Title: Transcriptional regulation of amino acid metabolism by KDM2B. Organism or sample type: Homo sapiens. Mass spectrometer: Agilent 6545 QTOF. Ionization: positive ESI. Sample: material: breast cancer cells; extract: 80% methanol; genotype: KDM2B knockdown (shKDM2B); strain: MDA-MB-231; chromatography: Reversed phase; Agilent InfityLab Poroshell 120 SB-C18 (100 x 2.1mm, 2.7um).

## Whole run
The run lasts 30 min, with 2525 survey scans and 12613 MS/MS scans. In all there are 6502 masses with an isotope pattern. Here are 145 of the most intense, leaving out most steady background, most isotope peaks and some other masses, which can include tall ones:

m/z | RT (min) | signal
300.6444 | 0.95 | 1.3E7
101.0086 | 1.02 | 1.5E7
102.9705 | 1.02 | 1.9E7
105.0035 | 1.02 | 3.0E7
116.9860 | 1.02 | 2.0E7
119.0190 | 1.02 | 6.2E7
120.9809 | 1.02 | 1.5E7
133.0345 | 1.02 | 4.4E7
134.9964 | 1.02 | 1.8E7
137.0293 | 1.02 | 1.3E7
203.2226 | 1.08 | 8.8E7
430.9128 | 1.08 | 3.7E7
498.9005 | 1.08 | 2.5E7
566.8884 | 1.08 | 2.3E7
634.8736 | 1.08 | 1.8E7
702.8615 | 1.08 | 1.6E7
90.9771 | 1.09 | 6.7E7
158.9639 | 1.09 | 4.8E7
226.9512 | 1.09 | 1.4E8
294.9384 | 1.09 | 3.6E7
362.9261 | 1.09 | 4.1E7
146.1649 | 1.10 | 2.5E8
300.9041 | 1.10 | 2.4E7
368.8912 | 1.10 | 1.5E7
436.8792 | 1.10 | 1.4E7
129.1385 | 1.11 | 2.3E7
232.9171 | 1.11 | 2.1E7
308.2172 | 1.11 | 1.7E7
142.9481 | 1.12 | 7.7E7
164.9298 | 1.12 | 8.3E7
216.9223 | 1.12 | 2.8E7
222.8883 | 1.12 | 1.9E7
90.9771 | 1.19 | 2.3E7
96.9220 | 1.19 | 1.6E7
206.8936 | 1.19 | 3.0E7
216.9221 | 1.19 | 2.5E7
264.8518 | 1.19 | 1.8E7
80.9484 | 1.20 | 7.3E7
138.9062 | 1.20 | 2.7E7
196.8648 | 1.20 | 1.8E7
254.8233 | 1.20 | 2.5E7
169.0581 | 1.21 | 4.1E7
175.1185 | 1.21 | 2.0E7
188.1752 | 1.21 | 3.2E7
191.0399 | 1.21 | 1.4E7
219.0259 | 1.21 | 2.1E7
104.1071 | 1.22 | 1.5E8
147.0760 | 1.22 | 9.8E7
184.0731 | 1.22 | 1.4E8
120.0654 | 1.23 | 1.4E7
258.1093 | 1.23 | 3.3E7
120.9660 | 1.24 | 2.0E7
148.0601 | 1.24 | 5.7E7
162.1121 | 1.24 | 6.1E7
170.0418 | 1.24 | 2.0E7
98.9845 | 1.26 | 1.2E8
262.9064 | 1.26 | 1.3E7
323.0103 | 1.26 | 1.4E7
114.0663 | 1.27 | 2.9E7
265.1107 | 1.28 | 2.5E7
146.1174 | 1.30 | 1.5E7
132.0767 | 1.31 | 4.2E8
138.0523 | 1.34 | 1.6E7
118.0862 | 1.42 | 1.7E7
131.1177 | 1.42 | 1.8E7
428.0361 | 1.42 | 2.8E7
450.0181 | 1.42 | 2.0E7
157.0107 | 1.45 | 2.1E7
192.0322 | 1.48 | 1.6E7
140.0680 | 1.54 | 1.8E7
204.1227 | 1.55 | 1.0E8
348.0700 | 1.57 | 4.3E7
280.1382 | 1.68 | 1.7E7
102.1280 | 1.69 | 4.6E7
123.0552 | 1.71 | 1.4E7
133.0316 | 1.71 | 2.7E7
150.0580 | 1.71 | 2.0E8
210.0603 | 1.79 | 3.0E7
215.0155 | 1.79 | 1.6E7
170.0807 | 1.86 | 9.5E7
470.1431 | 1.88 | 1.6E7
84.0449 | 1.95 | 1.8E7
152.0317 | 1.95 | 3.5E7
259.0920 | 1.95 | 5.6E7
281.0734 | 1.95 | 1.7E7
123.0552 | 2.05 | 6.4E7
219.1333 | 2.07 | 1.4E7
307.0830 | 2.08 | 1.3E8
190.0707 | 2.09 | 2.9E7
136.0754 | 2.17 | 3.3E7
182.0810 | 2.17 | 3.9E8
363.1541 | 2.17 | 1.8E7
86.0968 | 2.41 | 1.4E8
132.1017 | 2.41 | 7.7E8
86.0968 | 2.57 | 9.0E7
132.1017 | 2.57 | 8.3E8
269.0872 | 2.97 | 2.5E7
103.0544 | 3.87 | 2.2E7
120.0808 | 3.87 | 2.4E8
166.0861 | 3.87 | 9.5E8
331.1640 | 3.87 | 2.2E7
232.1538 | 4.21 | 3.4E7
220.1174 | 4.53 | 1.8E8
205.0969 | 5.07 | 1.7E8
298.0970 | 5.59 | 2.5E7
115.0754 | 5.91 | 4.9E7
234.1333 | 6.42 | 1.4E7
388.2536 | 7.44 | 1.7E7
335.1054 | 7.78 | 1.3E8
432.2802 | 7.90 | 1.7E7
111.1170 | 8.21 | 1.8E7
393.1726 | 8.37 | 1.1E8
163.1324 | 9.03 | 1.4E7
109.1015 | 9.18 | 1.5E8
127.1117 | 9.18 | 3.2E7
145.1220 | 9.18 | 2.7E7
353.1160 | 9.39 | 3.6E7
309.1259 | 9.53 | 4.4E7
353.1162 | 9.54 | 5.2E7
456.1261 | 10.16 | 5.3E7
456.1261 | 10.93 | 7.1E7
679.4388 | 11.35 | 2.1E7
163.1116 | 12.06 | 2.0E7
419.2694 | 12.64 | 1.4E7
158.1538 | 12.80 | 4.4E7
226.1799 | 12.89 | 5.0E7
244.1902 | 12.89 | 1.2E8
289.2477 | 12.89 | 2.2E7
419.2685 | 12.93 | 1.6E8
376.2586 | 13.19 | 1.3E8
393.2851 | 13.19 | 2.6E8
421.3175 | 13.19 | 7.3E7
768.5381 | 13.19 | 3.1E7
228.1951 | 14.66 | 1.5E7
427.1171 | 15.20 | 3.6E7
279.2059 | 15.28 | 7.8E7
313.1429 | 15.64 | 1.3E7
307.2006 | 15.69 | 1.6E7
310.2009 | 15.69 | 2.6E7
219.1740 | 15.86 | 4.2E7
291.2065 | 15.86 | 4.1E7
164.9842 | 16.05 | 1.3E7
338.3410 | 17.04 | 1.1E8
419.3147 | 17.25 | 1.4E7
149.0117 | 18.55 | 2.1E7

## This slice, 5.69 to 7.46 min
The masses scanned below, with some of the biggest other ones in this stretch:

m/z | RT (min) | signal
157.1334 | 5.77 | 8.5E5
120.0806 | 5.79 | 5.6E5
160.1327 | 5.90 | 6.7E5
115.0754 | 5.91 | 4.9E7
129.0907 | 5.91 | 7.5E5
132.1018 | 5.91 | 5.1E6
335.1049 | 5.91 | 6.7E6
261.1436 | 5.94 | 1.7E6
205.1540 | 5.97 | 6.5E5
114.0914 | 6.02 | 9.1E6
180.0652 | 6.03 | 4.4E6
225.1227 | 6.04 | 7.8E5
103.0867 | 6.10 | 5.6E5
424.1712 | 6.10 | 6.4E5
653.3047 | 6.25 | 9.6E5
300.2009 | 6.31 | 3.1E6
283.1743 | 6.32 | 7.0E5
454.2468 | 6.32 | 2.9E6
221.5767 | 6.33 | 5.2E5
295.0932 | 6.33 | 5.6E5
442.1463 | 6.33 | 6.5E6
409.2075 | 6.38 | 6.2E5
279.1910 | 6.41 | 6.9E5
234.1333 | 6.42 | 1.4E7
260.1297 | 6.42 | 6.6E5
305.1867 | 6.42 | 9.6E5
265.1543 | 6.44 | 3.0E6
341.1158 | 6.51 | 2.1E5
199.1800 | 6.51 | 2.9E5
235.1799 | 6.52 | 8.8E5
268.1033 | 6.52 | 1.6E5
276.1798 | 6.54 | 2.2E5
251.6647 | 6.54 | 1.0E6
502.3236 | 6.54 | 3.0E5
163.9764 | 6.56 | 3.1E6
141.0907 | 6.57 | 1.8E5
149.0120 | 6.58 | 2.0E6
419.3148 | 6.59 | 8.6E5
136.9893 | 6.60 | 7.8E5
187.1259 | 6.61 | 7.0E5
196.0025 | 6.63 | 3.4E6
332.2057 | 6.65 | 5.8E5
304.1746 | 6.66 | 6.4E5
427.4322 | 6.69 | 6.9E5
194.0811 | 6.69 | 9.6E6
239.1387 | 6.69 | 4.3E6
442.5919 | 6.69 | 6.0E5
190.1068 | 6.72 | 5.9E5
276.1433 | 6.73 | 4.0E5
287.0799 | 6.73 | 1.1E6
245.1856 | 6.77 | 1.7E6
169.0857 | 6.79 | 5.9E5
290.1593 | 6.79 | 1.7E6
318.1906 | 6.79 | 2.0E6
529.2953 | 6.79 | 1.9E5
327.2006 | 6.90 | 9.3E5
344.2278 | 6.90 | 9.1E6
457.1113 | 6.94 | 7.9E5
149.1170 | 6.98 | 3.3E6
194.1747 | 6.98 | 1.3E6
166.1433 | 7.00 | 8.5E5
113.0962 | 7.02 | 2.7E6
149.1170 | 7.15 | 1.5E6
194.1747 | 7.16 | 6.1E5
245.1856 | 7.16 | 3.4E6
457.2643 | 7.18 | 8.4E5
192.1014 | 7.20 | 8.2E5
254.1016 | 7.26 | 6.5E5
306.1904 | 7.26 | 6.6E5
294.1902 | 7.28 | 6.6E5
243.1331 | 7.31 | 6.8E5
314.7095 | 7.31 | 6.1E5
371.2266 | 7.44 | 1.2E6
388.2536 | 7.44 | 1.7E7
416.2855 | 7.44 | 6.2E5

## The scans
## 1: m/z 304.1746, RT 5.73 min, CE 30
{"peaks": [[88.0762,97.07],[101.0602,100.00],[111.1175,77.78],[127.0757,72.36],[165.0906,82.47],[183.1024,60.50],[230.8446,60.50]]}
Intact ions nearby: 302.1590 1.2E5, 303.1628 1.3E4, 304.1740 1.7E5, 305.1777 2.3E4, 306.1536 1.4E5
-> Tentative composition C14H26NO6+.
Chance of each structure for C14H25NO6 [M+H]+:
- 0.19 CCOC(=O)CN(CCCC(=O)OC)C(=O)OC(C)(C)C
- 0.81 none of these

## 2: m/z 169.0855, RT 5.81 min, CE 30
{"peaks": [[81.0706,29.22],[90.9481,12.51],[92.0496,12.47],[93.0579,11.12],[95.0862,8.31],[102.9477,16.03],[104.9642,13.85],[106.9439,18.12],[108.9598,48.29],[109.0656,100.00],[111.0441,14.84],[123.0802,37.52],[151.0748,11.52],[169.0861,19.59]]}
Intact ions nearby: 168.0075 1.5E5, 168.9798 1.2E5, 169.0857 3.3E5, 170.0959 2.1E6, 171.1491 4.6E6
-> Precursor loses H2O to 151.0748, CH2O2 to 123.0802, C2H4O2 to 109.0656. Likely formula C9H12O3 ([M+H]+, ion C9H13O3+).

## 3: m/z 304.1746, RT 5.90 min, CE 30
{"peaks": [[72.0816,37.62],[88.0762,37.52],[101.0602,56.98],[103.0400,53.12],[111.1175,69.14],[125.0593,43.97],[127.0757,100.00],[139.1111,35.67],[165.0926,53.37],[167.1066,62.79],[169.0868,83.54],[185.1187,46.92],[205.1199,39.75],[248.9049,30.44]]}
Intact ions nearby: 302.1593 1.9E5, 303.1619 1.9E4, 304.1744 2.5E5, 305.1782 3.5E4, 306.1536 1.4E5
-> The ion is C14H26NO6+.

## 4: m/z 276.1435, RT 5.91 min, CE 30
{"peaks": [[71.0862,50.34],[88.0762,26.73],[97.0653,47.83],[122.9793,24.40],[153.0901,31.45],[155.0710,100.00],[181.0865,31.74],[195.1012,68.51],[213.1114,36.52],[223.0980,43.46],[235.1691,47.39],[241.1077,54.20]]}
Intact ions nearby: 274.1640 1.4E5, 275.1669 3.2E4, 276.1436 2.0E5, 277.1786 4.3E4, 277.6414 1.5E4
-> The ion is C12H22NO6+.

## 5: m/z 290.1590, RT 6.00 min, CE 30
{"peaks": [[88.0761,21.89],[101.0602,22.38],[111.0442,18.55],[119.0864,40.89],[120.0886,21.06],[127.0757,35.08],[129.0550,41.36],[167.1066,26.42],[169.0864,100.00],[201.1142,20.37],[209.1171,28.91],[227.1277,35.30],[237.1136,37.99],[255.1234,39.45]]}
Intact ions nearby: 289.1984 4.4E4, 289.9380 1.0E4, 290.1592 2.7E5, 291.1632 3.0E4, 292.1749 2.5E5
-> Fragment formulas: 169.0864 C9H13O3+, 129.0550 C6H9O3+. The ion is C13H24NO6+.

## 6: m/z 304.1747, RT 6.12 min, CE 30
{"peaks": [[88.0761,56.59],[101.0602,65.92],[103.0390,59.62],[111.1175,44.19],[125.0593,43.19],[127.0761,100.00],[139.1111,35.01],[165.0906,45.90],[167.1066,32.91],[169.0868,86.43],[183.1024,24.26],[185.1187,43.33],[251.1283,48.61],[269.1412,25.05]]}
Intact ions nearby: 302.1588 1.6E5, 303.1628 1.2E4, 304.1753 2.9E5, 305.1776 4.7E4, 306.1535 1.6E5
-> Peaks explained: 169.0868 C9H13O3+, 127.0761 C7H11O2+, 103.0390 C4H7O3+, 101.0602 C5H9O2+. The ion is C14H26NO6+.

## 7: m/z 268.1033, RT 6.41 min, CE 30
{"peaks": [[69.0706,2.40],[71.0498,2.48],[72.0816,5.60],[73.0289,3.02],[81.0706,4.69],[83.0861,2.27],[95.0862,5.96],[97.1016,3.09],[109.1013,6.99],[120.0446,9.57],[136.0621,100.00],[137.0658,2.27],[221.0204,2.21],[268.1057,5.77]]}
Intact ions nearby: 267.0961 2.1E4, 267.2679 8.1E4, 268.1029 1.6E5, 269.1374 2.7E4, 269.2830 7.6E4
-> Precursor loses C5H8O4 to 136.0621. Assigned product ions: 136.0621 C5H6N5+, 120.0446 C7H6NO+. Likely Adenosine, Nc1ncnc2c1ncn2C1OC(CO)C(O)C1O or a close isomer (C10H13N5O4, [M+H]+). Likely class: Purine nucleosides.
Chance of each structure for C10H13N5O4 [M+H]+:
- 0.39 Adenosine, Nc1ncnc2c1ncn2C1OC(CO)C(O)C1O
- 0.61 none of these

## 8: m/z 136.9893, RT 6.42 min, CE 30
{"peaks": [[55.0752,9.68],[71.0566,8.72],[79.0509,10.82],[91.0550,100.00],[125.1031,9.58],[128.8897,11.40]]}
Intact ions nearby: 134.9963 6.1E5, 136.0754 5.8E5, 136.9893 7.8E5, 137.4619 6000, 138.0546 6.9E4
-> Reads as inorganic or metal-containing ion. This scan alone may not settle the call.

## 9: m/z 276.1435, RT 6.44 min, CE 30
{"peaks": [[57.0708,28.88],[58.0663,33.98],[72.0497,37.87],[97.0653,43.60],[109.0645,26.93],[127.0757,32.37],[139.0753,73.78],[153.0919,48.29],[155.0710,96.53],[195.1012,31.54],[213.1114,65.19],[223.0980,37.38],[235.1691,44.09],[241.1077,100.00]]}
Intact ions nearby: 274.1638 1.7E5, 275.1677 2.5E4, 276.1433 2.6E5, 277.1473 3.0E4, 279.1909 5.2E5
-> Precursor loses H2O + NH3 to 241.1077. Tentative composition C12H22NO6+.

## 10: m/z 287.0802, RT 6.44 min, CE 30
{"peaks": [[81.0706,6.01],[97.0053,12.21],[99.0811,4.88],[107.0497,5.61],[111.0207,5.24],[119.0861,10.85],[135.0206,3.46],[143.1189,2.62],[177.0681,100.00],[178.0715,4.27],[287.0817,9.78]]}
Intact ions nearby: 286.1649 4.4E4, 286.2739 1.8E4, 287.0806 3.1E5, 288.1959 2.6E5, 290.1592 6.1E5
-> Fragment formulas: 177.0681 C7H14O3P+, 119.0861 C9H11+, 97.0053 CH6O3P+, 81.0706 C6H9+. [M+H]+ of C9H20O6P2, probably CCC1(COP(C)(=O)OC)COP(C)(=O)OC1. Likely class: Organooxygen compounds.
Chance of each structure for C9H20O6P2 [M+H]+:
- 0.76 CCC1(COP(C)(=O)OC)COP(C)(=O)OC1
- 0.24 none of these

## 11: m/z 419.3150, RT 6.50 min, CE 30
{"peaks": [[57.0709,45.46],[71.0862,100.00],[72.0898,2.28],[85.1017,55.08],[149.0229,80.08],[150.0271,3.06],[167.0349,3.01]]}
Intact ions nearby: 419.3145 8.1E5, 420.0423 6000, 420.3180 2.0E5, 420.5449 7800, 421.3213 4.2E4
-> Tentative composition C26H43O4+. The call may need more than this one scan.

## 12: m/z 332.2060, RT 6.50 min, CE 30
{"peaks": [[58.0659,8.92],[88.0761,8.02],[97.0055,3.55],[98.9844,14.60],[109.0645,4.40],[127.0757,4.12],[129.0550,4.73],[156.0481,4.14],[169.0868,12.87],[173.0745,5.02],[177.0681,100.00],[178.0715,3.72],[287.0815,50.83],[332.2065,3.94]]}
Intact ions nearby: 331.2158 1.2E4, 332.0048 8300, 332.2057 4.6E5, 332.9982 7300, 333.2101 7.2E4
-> Fragments with one fitting formula: 169.0868 C9H13O3+, 88.0761 C4H10NO+.

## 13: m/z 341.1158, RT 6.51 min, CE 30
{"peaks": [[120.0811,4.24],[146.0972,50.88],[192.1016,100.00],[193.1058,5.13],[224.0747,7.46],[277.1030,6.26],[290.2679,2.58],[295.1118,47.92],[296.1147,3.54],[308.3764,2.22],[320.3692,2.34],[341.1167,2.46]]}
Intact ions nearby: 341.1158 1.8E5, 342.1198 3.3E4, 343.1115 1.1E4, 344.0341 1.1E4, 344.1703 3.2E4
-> Fragment formulas: 295.1118 C14H19N2O3S+, 224.0747 C11H14NO2S+, 192.1016 C11H14NO2+, 146.0972 C10H12N+. Likely formula C15H20N2O5S ([M+H]+, ion C15H21N2O5S+). Likely class: Carboxylic acids and derivatives.
Chance of each structure for C15H20N2O5S [M+H]+:
- 0.15 CC(NC(Cc1ccccc1)C(=O)O)C(=O)NC(CS)C(=O)O (in silico)
- 0.04 CC(NC(Cc1ccccc1)C(=O)NC(CS)C(=O)O)C(=O)O (in silico)
- 0.81 none of these

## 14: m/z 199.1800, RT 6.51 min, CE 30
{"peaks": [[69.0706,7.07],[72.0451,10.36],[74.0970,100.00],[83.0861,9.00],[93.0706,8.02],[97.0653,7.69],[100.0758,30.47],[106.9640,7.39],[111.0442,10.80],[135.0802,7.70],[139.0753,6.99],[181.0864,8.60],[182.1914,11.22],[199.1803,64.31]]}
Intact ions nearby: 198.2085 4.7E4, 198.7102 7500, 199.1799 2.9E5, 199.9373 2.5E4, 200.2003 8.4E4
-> Likely formula C11H22N2O ([M+H]+, ion C11H23N2O+). Likely class: Organic carbonic acids and derivatives.
Chance of each structure for C11H22N2O [M+H]+:
- 0.42 3-cyclohexyl-1,1-diethylurea, CCN(CC)C(=O)NC1CCCCC1
- 0.06 3-(cyclopentylmethyl)-1,1-diethylurea, CCN(CC)C(=O)NCC1CCCC1
- 0.52 none of these

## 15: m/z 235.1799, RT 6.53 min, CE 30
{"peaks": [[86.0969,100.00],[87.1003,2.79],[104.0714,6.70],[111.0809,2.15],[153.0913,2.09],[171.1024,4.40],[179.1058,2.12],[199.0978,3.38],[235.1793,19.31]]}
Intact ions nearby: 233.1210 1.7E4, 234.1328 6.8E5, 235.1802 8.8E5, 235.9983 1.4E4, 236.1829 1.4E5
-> Likely formula C14H22N2O ([M+H]+, ion C14H23N2O+).

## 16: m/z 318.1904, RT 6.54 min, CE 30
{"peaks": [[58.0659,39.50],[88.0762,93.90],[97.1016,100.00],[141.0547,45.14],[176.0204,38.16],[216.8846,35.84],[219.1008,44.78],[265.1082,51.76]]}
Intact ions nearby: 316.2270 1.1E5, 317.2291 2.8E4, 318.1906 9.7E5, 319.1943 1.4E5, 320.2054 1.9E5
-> Tentative composition C15H28NO6+.

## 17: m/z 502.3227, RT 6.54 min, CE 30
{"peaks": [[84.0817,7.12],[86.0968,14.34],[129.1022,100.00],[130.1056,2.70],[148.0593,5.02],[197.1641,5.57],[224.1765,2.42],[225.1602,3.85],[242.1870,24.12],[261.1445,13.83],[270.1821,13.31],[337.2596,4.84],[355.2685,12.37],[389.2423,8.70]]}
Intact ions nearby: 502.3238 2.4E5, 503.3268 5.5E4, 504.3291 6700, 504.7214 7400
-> Likely formula C23H43N5O7 ([M+H]+, ion C23H44N5O7+). Likely class: Polypeptides.

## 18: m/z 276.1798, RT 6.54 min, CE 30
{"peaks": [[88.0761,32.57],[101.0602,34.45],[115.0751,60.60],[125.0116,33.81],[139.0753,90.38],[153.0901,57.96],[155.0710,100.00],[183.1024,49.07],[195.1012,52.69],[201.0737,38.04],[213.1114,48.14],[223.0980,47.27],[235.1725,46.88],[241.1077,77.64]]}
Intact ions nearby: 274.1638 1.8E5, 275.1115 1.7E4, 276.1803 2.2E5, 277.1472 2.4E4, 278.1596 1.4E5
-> Peaks explained: 139.0753 C8H11O2+, 115.0751 C6H11O2+. Tentative composition C13H26NO5+.

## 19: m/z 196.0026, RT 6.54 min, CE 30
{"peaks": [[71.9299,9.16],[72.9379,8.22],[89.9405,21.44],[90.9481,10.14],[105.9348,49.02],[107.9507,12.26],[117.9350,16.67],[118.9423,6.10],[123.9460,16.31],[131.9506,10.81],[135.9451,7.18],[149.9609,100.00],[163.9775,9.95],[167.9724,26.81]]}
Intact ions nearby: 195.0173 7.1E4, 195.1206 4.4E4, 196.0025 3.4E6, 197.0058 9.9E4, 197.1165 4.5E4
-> Reads as inorganic or metal-containing ion.

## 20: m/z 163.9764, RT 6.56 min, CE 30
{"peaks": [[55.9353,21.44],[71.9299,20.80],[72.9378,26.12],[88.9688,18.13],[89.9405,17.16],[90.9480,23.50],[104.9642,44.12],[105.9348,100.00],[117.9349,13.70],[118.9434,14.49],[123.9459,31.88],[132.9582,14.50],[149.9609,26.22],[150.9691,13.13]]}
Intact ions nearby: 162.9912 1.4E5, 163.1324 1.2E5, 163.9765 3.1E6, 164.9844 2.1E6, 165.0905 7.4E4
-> Reads as inorganic or metal-containing ion.

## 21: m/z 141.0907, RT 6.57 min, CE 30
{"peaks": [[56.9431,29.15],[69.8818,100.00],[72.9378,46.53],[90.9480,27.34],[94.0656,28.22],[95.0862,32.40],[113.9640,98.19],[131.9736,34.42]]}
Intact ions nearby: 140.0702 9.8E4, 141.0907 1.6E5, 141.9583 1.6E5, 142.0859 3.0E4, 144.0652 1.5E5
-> Precursor loses CH2O2 to 95.0862. The ion is C8H13O2+. Much of the strong signal is not assigned to this ion.

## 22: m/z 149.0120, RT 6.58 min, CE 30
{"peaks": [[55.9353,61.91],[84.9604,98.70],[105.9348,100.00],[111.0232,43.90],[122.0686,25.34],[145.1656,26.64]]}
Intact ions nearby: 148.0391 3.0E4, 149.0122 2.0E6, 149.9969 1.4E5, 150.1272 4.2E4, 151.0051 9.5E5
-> Reads as inorganic or metal-containing ion.

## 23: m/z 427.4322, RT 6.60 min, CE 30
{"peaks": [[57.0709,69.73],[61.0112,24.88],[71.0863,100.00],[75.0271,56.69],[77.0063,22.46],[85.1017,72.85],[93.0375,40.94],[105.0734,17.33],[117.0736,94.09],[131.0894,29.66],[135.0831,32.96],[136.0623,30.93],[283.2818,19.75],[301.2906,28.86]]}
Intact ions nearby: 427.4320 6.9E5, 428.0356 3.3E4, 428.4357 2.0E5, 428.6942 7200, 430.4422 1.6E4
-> Fragments with one fitting formula: 136.0623 C5H6N5+, 85.1017 C6H13+, 71.0863 C5H11+. Often a marker: 136.0623 (protonated adenine); isomers are possible.

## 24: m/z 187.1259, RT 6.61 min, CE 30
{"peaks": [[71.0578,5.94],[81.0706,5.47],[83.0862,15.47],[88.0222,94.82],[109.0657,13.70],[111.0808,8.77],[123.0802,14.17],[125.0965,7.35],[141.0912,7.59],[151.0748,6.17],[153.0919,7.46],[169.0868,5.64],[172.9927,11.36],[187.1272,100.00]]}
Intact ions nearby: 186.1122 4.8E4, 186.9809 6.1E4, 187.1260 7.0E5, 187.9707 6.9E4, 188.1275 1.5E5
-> Likely formula C9H18N2S ([M+H]+, ion C9H19N2S+).
Chance of each structure for C9H18N2S [M+H]+:
- 0.45 3-cyclohexyl-1,1-dimethylthiourea, CN(C)C(=S)NC1CCCCC1
- 0.55 none of these

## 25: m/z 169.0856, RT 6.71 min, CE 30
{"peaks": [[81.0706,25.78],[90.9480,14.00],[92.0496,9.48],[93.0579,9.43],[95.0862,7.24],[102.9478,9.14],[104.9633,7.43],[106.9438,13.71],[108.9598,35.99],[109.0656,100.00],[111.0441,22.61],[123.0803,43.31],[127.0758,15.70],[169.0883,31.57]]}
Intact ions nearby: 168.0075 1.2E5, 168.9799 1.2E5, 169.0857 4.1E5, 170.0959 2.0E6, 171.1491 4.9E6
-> Precursor loses C2H2O to 127.0758, CH2O2 to 123.0803, C2H4O2 to 109.0656. Likely formula C9H12O3 ([M+H]+, ion C9H13O3+).
Chance of each structure for C9H12O3 [M+H]+:
- 0.21 3-methyl-2-(3-oxobutyl)-2H-furan-5-one, CC(=O)CCC1OC(=O)C=C1C
- 0.10 3,5-dimethyl-5-(2-oxopropyl)furan-2-one, CC(=O)CC1(C)C=C(C)C(=O)O1
- 0.05 CC(=O)CCC1=C(C)COC1=O (in silico)
- 0.64 none of these

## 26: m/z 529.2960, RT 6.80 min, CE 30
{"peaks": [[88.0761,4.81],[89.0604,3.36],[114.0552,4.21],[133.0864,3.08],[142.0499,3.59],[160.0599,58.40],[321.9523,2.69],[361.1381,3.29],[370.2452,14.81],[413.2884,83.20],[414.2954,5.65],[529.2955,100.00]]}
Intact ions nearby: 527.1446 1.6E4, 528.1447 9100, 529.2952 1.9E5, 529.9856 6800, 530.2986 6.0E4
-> Tentatively NCCOCCOCCOCCOCCOCCOCCOCCOCCNC(=O)COCC(=O)O (C22H44N2O12, [M+H]+).
Chance of each structure for C22H44N2O12 [M+H]+:
- 0.67 NCCOCCOCCOCCOCCOCCOCCOCCOCCNC(=O)COCC(=O)O
- 0.33 none of these

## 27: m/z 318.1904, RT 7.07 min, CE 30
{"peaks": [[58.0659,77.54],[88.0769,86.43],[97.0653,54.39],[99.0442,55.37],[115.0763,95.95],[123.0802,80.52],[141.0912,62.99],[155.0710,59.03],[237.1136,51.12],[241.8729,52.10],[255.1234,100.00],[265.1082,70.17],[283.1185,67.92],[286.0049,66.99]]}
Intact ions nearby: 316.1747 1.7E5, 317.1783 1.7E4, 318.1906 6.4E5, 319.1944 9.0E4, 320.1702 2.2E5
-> Tentative composition C15H28NO6+.

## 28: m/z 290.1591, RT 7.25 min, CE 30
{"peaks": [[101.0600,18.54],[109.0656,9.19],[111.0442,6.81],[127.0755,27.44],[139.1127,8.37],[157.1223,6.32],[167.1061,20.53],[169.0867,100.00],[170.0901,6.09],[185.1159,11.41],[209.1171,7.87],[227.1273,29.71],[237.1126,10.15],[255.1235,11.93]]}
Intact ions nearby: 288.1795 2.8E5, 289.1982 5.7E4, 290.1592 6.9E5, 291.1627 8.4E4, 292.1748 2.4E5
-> Likely formula C13H20O6 ([M+NH4]+, ion C13H24NO6+).
Chance of each structure for C13H20O6 [M+NH4]+:
- 0.05 6,8-dioxotridecanedioic acid, O=C(O)CCCCC(=O)CC(=O)CCCCC(=O)O
- 0.03 CCC1CC(=O)OC(C)CC(=O)OC(C)CC(=O)O1
- 0.03 CC(C)(CC(=O)CC(=O)CC(C)(C)C(=O)O)C(=O)O (in silico)
- 0.89 none of these

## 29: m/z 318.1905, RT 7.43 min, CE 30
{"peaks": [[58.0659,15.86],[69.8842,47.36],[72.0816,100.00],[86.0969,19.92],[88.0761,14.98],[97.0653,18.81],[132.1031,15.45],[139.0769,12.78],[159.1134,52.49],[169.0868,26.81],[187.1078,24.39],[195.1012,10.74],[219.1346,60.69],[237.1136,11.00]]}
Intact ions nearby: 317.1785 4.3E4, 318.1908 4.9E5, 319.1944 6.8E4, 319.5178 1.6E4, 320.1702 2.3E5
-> Tentative composition C15H28NO6+. This scan alone may not settle the call.

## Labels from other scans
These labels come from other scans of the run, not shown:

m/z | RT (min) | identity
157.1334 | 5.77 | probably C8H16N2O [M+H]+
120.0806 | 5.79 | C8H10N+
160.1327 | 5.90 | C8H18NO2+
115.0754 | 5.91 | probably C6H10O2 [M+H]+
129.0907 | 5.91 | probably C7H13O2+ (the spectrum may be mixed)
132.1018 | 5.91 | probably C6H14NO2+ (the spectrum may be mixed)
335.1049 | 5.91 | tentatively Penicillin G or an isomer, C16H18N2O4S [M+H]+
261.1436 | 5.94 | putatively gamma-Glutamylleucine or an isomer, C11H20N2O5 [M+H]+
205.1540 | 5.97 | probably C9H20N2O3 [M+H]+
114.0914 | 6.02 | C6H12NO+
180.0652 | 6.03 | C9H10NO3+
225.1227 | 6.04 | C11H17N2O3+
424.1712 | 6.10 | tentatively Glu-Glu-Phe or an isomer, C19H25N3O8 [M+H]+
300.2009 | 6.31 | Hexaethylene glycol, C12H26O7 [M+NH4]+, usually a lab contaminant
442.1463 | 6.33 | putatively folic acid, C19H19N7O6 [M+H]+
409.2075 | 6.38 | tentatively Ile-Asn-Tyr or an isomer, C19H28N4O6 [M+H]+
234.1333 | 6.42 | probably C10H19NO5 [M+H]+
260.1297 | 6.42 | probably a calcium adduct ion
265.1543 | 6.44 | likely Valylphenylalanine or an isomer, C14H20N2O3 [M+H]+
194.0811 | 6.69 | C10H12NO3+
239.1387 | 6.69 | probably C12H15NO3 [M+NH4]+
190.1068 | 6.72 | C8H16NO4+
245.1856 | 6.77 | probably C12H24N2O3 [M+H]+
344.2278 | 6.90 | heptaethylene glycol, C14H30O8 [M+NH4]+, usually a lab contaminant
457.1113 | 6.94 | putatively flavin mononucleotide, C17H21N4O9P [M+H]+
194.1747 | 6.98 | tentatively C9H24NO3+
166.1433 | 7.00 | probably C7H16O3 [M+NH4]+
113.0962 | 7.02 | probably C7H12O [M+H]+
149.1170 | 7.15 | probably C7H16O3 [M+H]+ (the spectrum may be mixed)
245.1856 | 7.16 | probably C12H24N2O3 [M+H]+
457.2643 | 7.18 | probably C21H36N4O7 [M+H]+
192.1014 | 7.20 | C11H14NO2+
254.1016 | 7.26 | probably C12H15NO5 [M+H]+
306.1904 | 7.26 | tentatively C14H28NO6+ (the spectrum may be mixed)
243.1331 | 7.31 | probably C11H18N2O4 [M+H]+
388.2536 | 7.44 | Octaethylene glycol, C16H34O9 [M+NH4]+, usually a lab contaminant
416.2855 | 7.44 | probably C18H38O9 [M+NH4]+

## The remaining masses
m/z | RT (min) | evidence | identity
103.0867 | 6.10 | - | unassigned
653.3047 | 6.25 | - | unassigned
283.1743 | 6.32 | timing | probably [M+H]+ of the molecule that gives 300.2009 (Hexaethylene glycol), usually a lab contaminant
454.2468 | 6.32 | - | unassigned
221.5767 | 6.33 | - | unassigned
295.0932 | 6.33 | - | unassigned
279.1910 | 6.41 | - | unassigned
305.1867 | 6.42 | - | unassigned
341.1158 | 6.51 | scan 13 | probably C15H20N2O5S [M+H]+
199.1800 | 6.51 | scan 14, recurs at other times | probably C11H22N2O [M+H]+ (perhaps background, or a peak's tail)
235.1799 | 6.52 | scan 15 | probably C14H22N2O [M+H]+
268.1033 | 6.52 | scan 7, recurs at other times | likely Adenosine or an isomer, C10H13N5O4 [M+H]+ (perhaps background, or a peak's tail)
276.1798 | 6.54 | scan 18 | tentatively C13H26NO5+
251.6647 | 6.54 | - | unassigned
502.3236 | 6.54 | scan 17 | probably C23H43N5O7 [M+H]+
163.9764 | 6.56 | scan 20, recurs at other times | probably an inorganic or metal-containing ion (perhaps background, or a peak's tail)
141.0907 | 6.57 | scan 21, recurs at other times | probably C8H13O2+ (the spectrum may be mixed) (perhaps background, or a peak's tail)
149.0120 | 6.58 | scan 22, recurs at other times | probably an inorganic or metal-containing ion (perhaps background, or a peak's tail)
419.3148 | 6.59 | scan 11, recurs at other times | tentatively C26H43O4+ (perhaps background, or a peak's tail)
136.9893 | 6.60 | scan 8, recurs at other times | probably an inorganic or metal-containing ion (perhaps background, or a peak's tail)
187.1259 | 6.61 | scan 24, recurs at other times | probably C9H18N2S [M+H]+ (perhaps background, or a peak's tail)
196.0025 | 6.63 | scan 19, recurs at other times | probably an inorganic or metal-containing ion (perhaps background, or a peak's tail)
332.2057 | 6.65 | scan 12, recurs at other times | unassigned (perhaps background, or a peak's tail)
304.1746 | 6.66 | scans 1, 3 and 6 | tentatively C14H26NO6+
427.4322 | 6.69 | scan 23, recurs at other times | unassigned (perhaps background, or a peak's tail)
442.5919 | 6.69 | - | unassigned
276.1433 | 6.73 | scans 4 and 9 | C12H22NO6+
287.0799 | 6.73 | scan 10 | likely CCC1(COP(C)(=O)OC)COP(C)(=O)OC1, C9H20O6P2 [M+H]+, usually a lab contaminant
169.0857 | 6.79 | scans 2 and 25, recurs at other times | probably C9H12O3 [M+H]+ (perhaps background, or a peak's tail)
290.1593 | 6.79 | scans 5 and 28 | probably C13H20O6 [M+NH4]+
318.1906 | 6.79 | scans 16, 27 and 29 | tentatively C15H28NO6+
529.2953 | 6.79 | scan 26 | tentatively NCCOCCOCCOCCOCCOCCOCCOCCOCCNC(=O)COCC(=O)O, C22H44N2O12 [M+H]+, usually a lab contaminant
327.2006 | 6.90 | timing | probably [M+H]+ of the molecule that gives 344.2278 (heptaethylene glycol), usually a lab contaminant
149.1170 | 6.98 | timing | probably [M+H]+ of the molecule that gives 166.1433 (C7H16O3)
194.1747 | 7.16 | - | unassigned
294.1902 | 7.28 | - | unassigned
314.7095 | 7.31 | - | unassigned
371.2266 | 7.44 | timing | probably [M+H]+ of the molecule that gives 388.2536 (Octaethylene glycol), usually a lab contaminant

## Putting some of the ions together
- At 6.31 min, 2 masses probably come from one molecule, Hexaethylene glycol (C12H26O7), usually a lab contaminant: 300.2009 [M+NH4]+ and 283.1743 [M+H]+.
- At 6.90 min, 2 masses probably come from one molecule, heptaethylene glycol (C14H30O8), usually a lab contaminant: 344.2278 [M+NH4]+ and 327.2006 [M+H]+.
- At 7.00 min, 2 masses probably come from one molecule, C7H16O3: 166.1433 [M+NH4]+ and 149.1170 [M+H]+.
- At 7.44 min, 2 masses probably come from one molecule, Octaethylene glycol (C16H34O9), usually a lab contaminant: 388.2536 [M+NH4]+ and 371.2266 [M+H]+.